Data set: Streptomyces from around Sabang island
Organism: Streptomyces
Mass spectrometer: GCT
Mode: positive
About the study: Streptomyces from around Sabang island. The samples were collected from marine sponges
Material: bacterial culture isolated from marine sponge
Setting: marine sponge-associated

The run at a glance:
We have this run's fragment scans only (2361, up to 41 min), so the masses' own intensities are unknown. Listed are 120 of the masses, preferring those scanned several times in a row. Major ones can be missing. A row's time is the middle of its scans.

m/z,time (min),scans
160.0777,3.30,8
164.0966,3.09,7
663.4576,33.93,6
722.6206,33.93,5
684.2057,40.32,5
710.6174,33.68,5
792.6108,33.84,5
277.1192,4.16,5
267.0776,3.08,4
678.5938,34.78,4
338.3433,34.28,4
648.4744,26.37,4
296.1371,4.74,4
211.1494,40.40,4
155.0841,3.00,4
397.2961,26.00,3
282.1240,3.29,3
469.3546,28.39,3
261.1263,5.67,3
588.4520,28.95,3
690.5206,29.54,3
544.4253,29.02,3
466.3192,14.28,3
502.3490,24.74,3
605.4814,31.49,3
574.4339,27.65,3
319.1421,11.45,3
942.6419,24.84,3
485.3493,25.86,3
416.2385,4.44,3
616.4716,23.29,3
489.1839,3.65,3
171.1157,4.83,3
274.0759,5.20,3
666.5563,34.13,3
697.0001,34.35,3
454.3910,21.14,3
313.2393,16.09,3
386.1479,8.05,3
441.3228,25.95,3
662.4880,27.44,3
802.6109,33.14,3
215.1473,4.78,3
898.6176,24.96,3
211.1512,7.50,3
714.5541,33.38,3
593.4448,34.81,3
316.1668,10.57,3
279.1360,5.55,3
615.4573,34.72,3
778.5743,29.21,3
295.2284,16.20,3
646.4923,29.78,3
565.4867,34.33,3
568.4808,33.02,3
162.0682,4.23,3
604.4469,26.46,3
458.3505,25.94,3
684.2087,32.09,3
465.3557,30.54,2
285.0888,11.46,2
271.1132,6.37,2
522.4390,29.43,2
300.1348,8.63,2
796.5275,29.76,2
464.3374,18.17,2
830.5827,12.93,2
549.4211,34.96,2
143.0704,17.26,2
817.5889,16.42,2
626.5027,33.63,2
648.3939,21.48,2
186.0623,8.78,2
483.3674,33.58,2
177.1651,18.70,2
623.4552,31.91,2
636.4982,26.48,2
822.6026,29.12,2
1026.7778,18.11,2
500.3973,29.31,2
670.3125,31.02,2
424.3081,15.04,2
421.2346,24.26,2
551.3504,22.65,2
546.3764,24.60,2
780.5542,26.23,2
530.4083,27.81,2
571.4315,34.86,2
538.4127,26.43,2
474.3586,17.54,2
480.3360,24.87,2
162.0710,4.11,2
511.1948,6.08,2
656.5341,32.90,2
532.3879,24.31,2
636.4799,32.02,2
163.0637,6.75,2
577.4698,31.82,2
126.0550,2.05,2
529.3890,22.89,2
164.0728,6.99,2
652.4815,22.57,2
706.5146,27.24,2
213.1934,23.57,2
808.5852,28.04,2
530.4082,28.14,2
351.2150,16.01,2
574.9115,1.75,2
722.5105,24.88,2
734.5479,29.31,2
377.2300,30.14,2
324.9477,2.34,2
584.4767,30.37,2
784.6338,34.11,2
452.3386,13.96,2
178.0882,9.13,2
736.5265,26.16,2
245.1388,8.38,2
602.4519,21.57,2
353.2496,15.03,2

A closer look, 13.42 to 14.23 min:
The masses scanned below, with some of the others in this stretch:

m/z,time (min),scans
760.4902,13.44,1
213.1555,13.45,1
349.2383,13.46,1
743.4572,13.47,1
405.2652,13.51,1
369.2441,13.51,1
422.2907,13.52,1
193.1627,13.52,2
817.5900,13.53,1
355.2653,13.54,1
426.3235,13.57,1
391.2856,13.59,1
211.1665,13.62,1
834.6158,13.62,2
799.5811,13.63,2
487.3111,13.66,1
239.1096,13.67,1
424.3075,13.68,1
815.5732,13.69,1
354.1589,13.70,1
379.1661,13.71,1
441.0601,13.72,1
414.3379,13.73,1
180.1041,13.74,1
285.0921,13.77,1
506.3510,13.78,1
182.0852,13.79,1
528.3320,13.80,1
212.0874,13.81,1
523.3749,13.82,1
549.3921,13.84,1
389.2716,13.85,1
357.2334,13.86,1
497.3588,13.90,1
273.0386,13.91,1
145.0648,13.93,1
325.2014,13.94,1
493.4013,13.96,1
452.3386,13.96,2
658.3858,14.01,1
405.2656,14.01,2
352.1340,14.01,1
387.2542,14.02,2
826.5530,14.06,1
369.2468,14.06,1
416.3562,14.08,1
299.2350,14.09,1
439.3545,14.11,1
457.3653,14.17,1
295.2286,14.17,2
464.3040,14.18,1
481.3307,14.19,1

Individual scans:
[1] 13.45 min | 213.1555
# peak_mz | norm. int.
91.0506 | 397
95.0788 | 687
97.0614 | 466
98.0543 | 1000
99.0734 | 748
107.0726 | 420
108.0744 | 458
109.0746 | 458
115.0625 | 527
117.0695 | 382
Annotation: Unassigned.

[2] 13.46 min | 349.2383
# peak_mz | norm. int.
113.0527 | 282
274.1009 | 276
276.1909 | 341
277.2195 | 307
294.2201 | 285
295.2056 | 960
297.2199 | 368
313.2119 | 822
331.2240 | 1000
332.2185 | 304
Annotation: Likely formula C21H32O4 ([M+H]+, ion C21H33O4+).

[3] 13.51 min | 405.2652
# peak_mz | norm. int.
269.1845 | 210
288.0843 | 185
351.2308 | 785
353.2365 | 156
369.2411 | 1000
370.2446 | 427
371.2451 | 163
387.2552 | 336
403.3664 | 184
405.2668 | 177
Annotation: Likely formula C24H36O5 ([M+H]+, ion C24H37O5+). Confidence 0.82. Likely class: Steroids and steroid derivatives.
Assigned peaks:
- m/z 351.2308 C24H31O2+ (loss of 3 H2O)
- m/z 369.2411 C24H33O3+ (loss of 2 H2O)
- m/z 387.2552 C24H35O4+ (loss of H2O)
- m/z 405.2668 C24H37O5+ precursor

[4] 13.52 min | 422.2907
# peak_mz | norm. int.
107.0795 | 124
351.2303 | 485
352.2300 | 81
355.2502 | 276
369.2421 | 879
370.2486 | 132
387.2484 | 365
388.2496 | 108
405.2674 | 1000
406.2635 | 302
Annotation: Appears at about the same time as scan 3, and the two masses fit one molecule, C24H36O5, as [M+H]+ there and [M+NH4]+ here. So this ion is probably C24H40NO5+.
Assigned peaks:
- m/z 351.2303 C24H31O2+
- m/z 352.2300 C23H30NO2+
- m/z 355.2502 C20H35O5+ (loss of C4H5N)
- m/z 369.2421 C24H33O3+ (loss of 2 H2O + NH3)
- m/z 370.2486 C24H34O3+•
- m/z 405.2674 C24H37O5+ (loss of NH3)

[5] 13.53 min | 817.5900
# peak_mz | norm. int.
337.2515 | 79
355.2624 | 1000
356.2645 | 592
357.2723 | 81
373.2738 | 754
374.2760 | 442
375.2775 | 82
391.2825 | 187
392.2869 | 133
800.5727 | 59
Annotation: Composition C48H81O10+; not identified further. Confidence 1.00. Likely class: Steroids and steroid derivatives.
Assigned peaks:
- m/z 337.2515 C24H33O+
- m/z 355.2624 C24H35O2+
- m/z 373.2738 C24H37O3+
- m/z 391.2825 C24H39O4+

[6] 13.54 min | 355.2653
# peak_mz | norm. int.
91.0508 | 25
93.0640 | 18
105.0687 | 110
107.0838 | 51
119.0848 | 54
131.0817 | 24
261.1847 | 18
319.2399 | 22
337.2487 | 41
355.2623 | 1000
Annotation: Tentative composition C24H35O2+. The call may need more than this one scan.

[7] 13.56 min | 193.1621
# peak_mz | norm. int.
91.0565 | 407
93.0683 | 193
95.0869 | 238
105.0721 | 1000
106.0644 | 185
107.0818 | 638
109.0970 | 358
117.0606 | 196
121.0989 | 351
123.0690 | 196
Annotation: Not annotated.

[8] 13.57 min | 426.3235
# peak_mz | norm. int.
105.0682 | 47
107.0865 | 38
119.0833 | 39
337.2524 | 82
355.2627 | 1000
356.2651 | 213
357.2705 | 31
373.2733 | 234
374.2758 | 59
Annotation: [M+NH4]+ of C24H40O5: cholic acid, CC(CCC(=O)O)C1CCC2C3C(O)CC4CC(O)CCC4(C)C3CC(O)C12C, or an isomer much like it. Confidence 0.96. Likely class: Steroids and steroid derivatives.
Structure candidates for C24H40O5 [M+NH4]+, most likely first:
- cholic acid, CC(CCC(=O)O)C1CCC2C3C(O)CC4CC(O)CCC4(C)C3CC(O)C12C 0.22
- Muricholic acid, CC(CCC(=O)O)C1CCC2C3C(O)C(O)C4CC(O)CCC4(C)C3CCC12C 0.10
- CC(CCC(=O)O)C1C(O)CC2C3C(O)CC4CCCCC4(C)C3CC(O)C21C 0.07
- CC(CCC(=O)O)C1CC(O)C2C3CCC4CC(O)CCC4(C)C3C(O)CC12C 0.05
- 1,3,12-Trihydroxycholan-24-oic acid, CC(CCC(=O)O)C1CCC2C3CCC4CC(O)CC(O)C4(C)C3CC(O)C12C 0.04
- none of these 0.52
Assigned peaks:
- m/z 337.2524 C24H33O+
- m/z 355.2627 C24H35O2+
- m/z 373.2733 C24H37O3+ (loss of 2 H2O + NH3)

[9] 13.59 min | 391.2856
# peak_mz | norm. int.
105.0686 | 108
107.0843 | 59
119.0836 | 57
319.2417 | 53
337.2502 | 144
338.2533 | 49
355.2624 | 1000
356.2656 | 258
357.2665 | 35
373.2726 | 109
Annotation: Elutes with scan 8, and together they fit one molecule, C24H40O5, as [M+NH4]+ there and [M+H-H2O]+ here. Going by this scan only: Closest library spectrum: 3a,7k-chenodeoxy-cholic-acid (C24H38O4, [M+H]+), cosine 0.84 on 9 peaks; too weak to name it. Neutral losses: H2O to 373.2726, 2 H2O to 355.2624.

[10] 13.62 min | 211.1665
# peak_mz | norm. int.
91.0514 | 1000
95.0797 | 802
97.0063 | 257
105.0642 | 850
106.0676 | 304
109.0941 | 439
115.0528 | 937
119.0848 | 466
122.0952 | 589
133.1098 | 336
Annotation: Not annotated.

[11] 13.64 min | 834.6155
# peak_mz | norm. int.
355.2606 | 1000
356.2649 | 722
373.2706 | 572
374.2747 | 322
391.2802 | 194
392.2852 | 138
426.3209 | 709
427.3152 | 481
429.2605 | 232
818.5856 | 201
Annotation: Comes out with scan 8, and together they fit one molecule, C24H40O5, as [M+NH4]+ there and [2M+NH4]+ here. The ion is then C48H84NO10+.

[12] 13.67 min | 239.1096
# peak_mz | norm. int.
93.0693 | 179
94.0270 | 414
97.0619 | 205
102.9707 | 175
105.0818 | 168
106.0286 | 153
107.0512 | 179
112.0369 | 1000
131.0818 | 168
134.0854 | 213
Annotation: Not annotated.

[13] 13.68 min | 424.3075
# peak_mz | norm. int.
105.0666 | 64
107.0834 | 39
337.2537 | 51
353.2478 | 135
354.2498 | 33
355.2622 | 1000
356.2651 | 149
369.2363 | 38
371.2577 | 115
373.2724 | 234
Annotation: Tentative composition C24H42NO5+.

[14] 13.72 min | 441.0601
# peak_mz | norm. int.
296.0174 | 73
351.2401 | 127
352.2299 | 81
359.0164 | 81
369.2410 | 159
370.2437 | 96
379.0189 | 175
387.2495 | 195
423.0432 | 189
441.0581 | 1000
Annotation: Composition C18H13ClF3N4O4+; not identified further.

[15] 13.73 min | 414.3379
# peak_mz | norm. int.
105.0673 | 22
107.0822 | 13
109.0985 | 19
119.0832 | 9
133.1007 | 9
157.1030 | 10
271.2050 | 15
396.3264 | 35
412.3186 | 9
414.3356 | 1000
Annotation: Likely formula C27H43NO2 ([M+H]+, ion C27H44NO2+).

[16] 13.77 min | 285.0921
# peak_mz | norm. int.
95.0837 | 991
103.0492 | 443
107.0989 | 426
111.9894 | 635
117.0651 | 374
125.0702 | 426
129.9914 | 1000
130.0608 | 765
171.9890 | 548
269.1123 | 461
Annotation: Low-mass fragments fit 117.0651 C4H9N2O2+.

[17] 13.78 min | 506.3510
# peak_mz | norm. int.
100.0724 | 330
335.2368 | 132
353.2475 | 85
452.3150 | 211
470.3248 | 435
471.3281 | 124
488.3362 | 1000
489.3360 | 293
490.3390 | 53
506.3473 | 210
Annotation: Likely formula C29H47NO6 ([M+H]+, ion C29H48NO6+). Confidence 0.97. Likely class: Steroids and steroid derivatives.
Assigned peaks:
- m/z 452.3150 C29H42NO3+ (loss of 3 H2O)
- m/z 470.3248 C29H44NO4+ (loss of 2 H2O)
- m/z 488.3362 C29H46NO5+ (loss of H2O)
- m/z 506.3473 C29H48NO6+ precursor

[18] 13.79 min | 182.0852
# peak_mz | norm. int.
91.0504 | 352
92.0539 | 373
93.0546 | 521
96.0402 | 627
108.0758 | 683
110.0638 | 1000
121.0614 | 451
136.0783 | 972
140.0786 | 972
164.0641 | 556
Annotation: Neutral losses: CH2O2 to 136.0783. Low-mass fragments fit 93.0546 C3H9O3+.

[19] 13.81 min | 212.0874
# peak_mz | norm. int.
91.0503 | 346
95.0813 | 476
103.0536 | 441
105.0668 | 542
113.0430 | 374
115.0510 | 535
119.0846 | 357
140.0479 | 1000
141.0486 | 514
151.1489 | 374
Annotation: No annotation.

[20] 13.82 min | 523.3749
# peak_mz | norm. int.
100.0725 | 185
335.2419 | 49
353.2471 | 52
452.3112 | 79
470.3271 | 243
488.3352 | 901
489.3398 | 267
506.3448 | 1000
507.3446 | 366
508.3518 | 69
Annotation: Appears at about the same time as scan 17, and the two masses fit one molecule, C29H47NO6, as [M+H]+ there and [M+NH4]+ here. The ion is then C29H51N2O6+.
Assigned peaks:
- m/z 335.2419 C17H35O6+ (loss of C12H16N2)
- m/z 353.2471 C19H33N2O4+ (loss of C10H18O2)
- m/z 470.3271 C29H44NO4+ (loss of 2 H2O + NH3)
- m/z 488.3352 C29H46NO5+ (loss of H2O + NH3)
- m/z 507.3446 C28H47N2O6+ (loss of CH4)

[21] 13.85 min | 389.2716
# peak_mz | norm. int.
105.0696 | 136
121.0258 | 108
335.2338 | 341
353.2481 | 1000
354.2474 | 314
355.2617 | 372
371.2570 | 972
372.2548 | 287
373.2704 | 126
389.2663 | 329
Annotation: Likely formula C24H36O4 ([M+H]+, ion C24H37O4+). Confidence 0.76. Likely class: Steroids and steroid derivatives.
Assigned peaks:
- m/z 105.0696 C8H9+
- m/z 353.2481 C24H33O2+ (loss of 2 H2O)
- m/z 371.2570 C24H35O3+ (loss of H2O)
- m/z 389.2663 C24H37O4+ precursor

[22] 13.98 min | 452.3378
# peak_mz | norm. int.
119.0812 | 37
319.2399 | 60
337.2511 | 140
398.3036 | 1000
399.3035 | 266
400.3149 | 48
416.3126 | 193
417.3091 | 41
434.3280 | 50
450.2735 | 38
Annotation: Neutral losses: 3 H2O to 398.3036.

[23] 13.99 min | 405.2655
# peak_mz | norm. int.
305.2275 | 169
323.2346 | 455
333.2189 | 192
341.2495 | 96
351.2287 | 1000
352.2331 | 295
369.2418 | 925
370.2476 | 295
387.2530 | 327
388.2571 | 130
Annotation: Tentative composition C24H37O5+. This ion alone may not settle the call.

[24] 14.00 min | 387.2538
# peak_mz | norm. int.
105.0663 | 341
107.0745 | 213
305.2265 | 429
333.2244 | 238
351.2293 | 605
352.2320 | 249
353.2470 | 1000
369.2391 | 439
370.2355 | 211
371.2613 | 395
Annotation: Likely formula C24H34O4 ([M+H]+, ion C24H35O4+).

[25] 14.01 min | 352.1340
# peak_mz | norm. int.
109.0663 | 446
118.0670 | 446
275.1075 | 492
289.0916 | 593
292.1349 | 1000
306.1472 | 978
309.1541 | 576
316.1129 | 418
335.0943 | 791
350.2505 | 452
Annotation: Formula candidates: C16H22N3O4S+, score 0.14. Neutral losses: 2 H2O to 316.1129. Low-mass fragments fit 109.0663 C7H9O+.

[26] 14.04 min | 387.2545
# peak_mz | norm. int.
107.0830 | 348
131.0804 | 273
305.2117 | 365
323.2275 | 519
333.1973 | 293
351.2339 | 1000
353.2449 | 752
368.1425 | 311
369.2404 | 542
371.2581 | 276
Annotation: Tentative composition C24H35O4+. This scan alone may not settle the call. Much of the strong signal is not assigned to this ion.

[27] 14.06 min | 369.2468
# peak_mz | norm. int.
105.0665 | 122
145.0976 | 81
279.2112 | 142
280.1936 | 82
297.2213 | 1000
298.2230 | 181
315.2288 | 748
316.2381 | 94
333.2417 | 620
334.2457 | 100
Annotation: No confident match or formula.

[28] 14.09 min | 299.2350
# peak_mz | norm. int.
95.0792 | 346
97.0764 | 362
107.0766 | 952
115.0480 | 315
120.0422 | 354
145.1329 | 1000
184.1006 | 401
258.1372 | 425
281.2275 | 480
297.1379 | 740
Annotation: Low-mass fragments fit 97.0764 C5H9N2+.

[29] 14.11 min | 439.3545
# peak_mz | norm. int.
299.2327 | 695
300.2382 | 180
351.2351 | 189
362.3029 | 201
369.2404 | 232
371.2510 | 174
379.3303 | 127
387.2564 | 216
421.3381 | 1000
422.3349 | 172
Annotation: Tentative composition C25H47N2O4+.

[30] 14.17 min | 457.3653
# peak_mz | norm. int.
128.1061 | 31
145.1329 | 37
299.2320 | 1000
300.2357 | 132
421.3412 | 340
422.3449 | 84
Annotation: Formula candidates: C25H49N2O5+, score 0.36. Neutral losses: 2 H2O to 421.3412.

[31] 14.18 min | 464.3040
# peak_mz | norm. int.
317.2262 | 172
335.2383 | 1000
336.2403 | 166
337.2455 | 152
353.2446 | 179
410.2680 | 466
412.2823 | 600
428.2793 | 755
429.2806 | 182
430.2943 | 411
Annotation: Likely formula C26H41NO6 ([M+H]+, ion C26H42NO6+). Confidence 0.88. Likely class: Steroids and steroid derivatives.
Structure candidates for C26H41NO6 [M+H]+, most likely first:
- 7-oxo-glycodeoxycholate, CC(CCC(=O)NCC(=O)O)C1CCC2C3C(=O)CC4CC(O)CCC4(C)C3CC(O)C12C 0.13
- none of these 0.87
Assigned peaks:
- m/z 317.2262 C24H29+
- m/z 335.2383 C24H31O+
- m/z 410.2680 C26H36NO3+ (loss of 3 H2O)
- m/z 412.2823 C23H40O6+•
- m/z 428.2793 C26H38NO4+ (loss of 2 H2O)

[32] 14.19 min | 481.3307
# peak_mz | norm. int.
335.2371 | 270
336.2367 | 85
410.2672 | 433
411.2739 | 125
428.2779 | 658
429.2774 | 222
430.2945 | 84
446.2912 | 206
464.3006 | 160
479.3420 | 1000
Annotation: Appears at about the same time as scan 31, and together they fit one molecule, C26H41NO6, as [M+H]+ there and [M+NH4]+ here. So this ion is probably C26H45N2O6+.
Structure candidates for C26H41NO6 [M+NH4]+, most likely first:
- 7-oxo-glycodeoxycholate, CC(CCC(=O)NCC(=O)O)C1CCC2C3C(=O)CC4CC(O)CCC4(C)C3CC(O)C12C 0.24
- none of these 0.76
Assigned peaks:
- m/z 335.2371 C24H31O+
- m/z 336.2367 C16H34NO6+ (loss of C10H11N)
- m/z 411.2739 C23H39O6+ (loss of C3H6N2)
- m/z 428.2779 C26H38NO4+ (loss of 2 H2O + NH3)
- m/z 429.2774 C25H37N2O4+
- m/z 446.2912 C26H40NO5+ (loss of H2O + NH3)
- m/z 464.3006 C26H42NO6+ (loss of NH3)

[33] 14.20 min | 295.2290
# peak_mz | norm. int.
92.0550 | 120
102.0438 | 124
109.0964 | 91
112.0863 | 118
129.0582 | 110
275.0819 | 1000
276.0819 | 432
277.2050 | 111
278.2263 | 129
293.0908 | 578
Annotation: Tentative composition C18H31O3+. This scan alone may not settle the call. Much of the strong signal is not assigned to this ion.

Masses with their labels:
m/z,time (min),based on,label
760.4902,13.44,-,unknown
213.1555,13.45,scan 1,unknown
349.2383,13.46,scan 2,probably C21H32O4 [M+H]+
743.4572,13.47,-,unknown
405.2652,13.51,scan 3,probably C24H36O5 [M+H]+
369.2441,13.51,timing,probably [M+H-2H2O]+ of the molecule that gives 405.2652 (C24H36O5)
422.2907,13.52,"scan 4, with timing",probably [M+NH4]+ of the molecule that gives 405.2652 (C24H36O5)
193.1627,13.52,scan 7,unknown
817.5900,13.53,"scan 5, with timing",probably [2M+H]+ of the molecule that gives 426.3235 (cholic acid or an isomer)
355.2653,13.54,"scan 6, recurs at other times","tentatively C24H35O2+ (perhaps background, or a peak's tail)"
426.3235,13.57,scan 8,"cholic acid or an isomer, C24H40O5 [M+NH4]+"
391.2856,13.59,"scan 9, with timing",probably [M+H-H2O]+ of the molecule that gives 426.3235 (cholic acid or an isomer)
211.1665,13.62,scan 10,unknown
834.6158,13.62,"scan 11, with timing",probably [2M+NH4]+ of the molecule that gives 426.3235 (cholic acid or an isomer)
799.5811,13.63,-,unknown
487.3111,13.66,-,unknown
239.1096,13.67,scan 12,unknown
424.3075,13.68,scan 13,tentatively C24H42NO5+
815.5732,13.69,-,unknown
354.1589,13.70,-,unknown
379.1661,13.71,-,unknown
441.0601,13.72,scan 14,probably C18H13ClF3N4O4+
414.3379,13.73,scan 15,probably C27H43NO2 [M+H]+
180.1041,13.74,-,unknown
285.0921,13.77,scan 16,unknown
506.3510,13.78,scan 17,probably C29H47NO6 [M+H]+
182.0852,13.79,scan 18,unknown
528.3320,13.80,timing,probably [M+Na]+ of the molecule that gives 506.3510 (C29H47NO6)
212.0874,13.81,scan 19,unknown
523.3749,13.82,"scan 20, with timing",probably [M+NH4]+ of the molecule that gives 506.3510 (C29H47NO6)
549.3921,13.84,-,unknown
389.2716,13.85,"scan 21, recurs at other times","probably C24H36O4 [M+H]+ (perhaps background, or a peak's tail)"
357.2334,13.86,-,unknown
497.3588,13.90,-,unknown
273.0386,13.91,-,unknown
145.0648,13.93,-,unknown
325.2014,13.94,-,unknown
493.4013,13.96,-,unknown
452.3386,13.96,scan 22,unknown
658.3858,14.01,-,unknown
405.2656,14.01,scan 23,tentatively C24H37O5+
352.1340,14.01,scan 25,unknown
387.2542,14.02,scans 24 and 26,probably C24H34O4 [M+H]+
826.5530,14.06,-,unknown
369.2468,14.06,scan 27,unknown
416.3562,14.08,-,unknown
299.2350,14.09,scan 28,unknown
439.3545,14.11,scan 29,tentatively C25H47N2O4+
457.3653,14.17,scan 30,unknown
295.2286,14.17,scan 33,tentatively C18H31O3+ (the spectrum may be mixed)
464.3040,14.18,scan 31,probably C26H41NO6 [M+H]+
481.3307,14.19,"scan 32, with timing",probably [M+NH4]+ of the molecule that gives 464.3040 (C26H41NO6)

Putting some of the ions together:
- At 13.51 min, 3 masses probably come from one molecule, C24H36O5: 405.2652 [M+H]+, 422.2907 [M+NH4]+ and 369.2441 [M+H-2H2O]+.
- At 13.57 min, 4 masses probably come from one molecule, cholic acid or an isomer (C24H40O5): 426.3235 [M+NH4]+, 391.2856 [M+H-H2O]+, 817.5900 [2M+H]+ and 834.6158 [2M+NH4]+.
- At 13.78 min, 3 masses probably come from one molecule, C29H47NO6: 506.3510 [M+H]+, 528.3320 [M+Na]+ and 523.3749 [M+NH4]+.
- At 14.18 min, 2 masses probably come from one molecule, C26H41NO6: 464.3040 [M+H]+ and 481.3307 [M+NH4]+.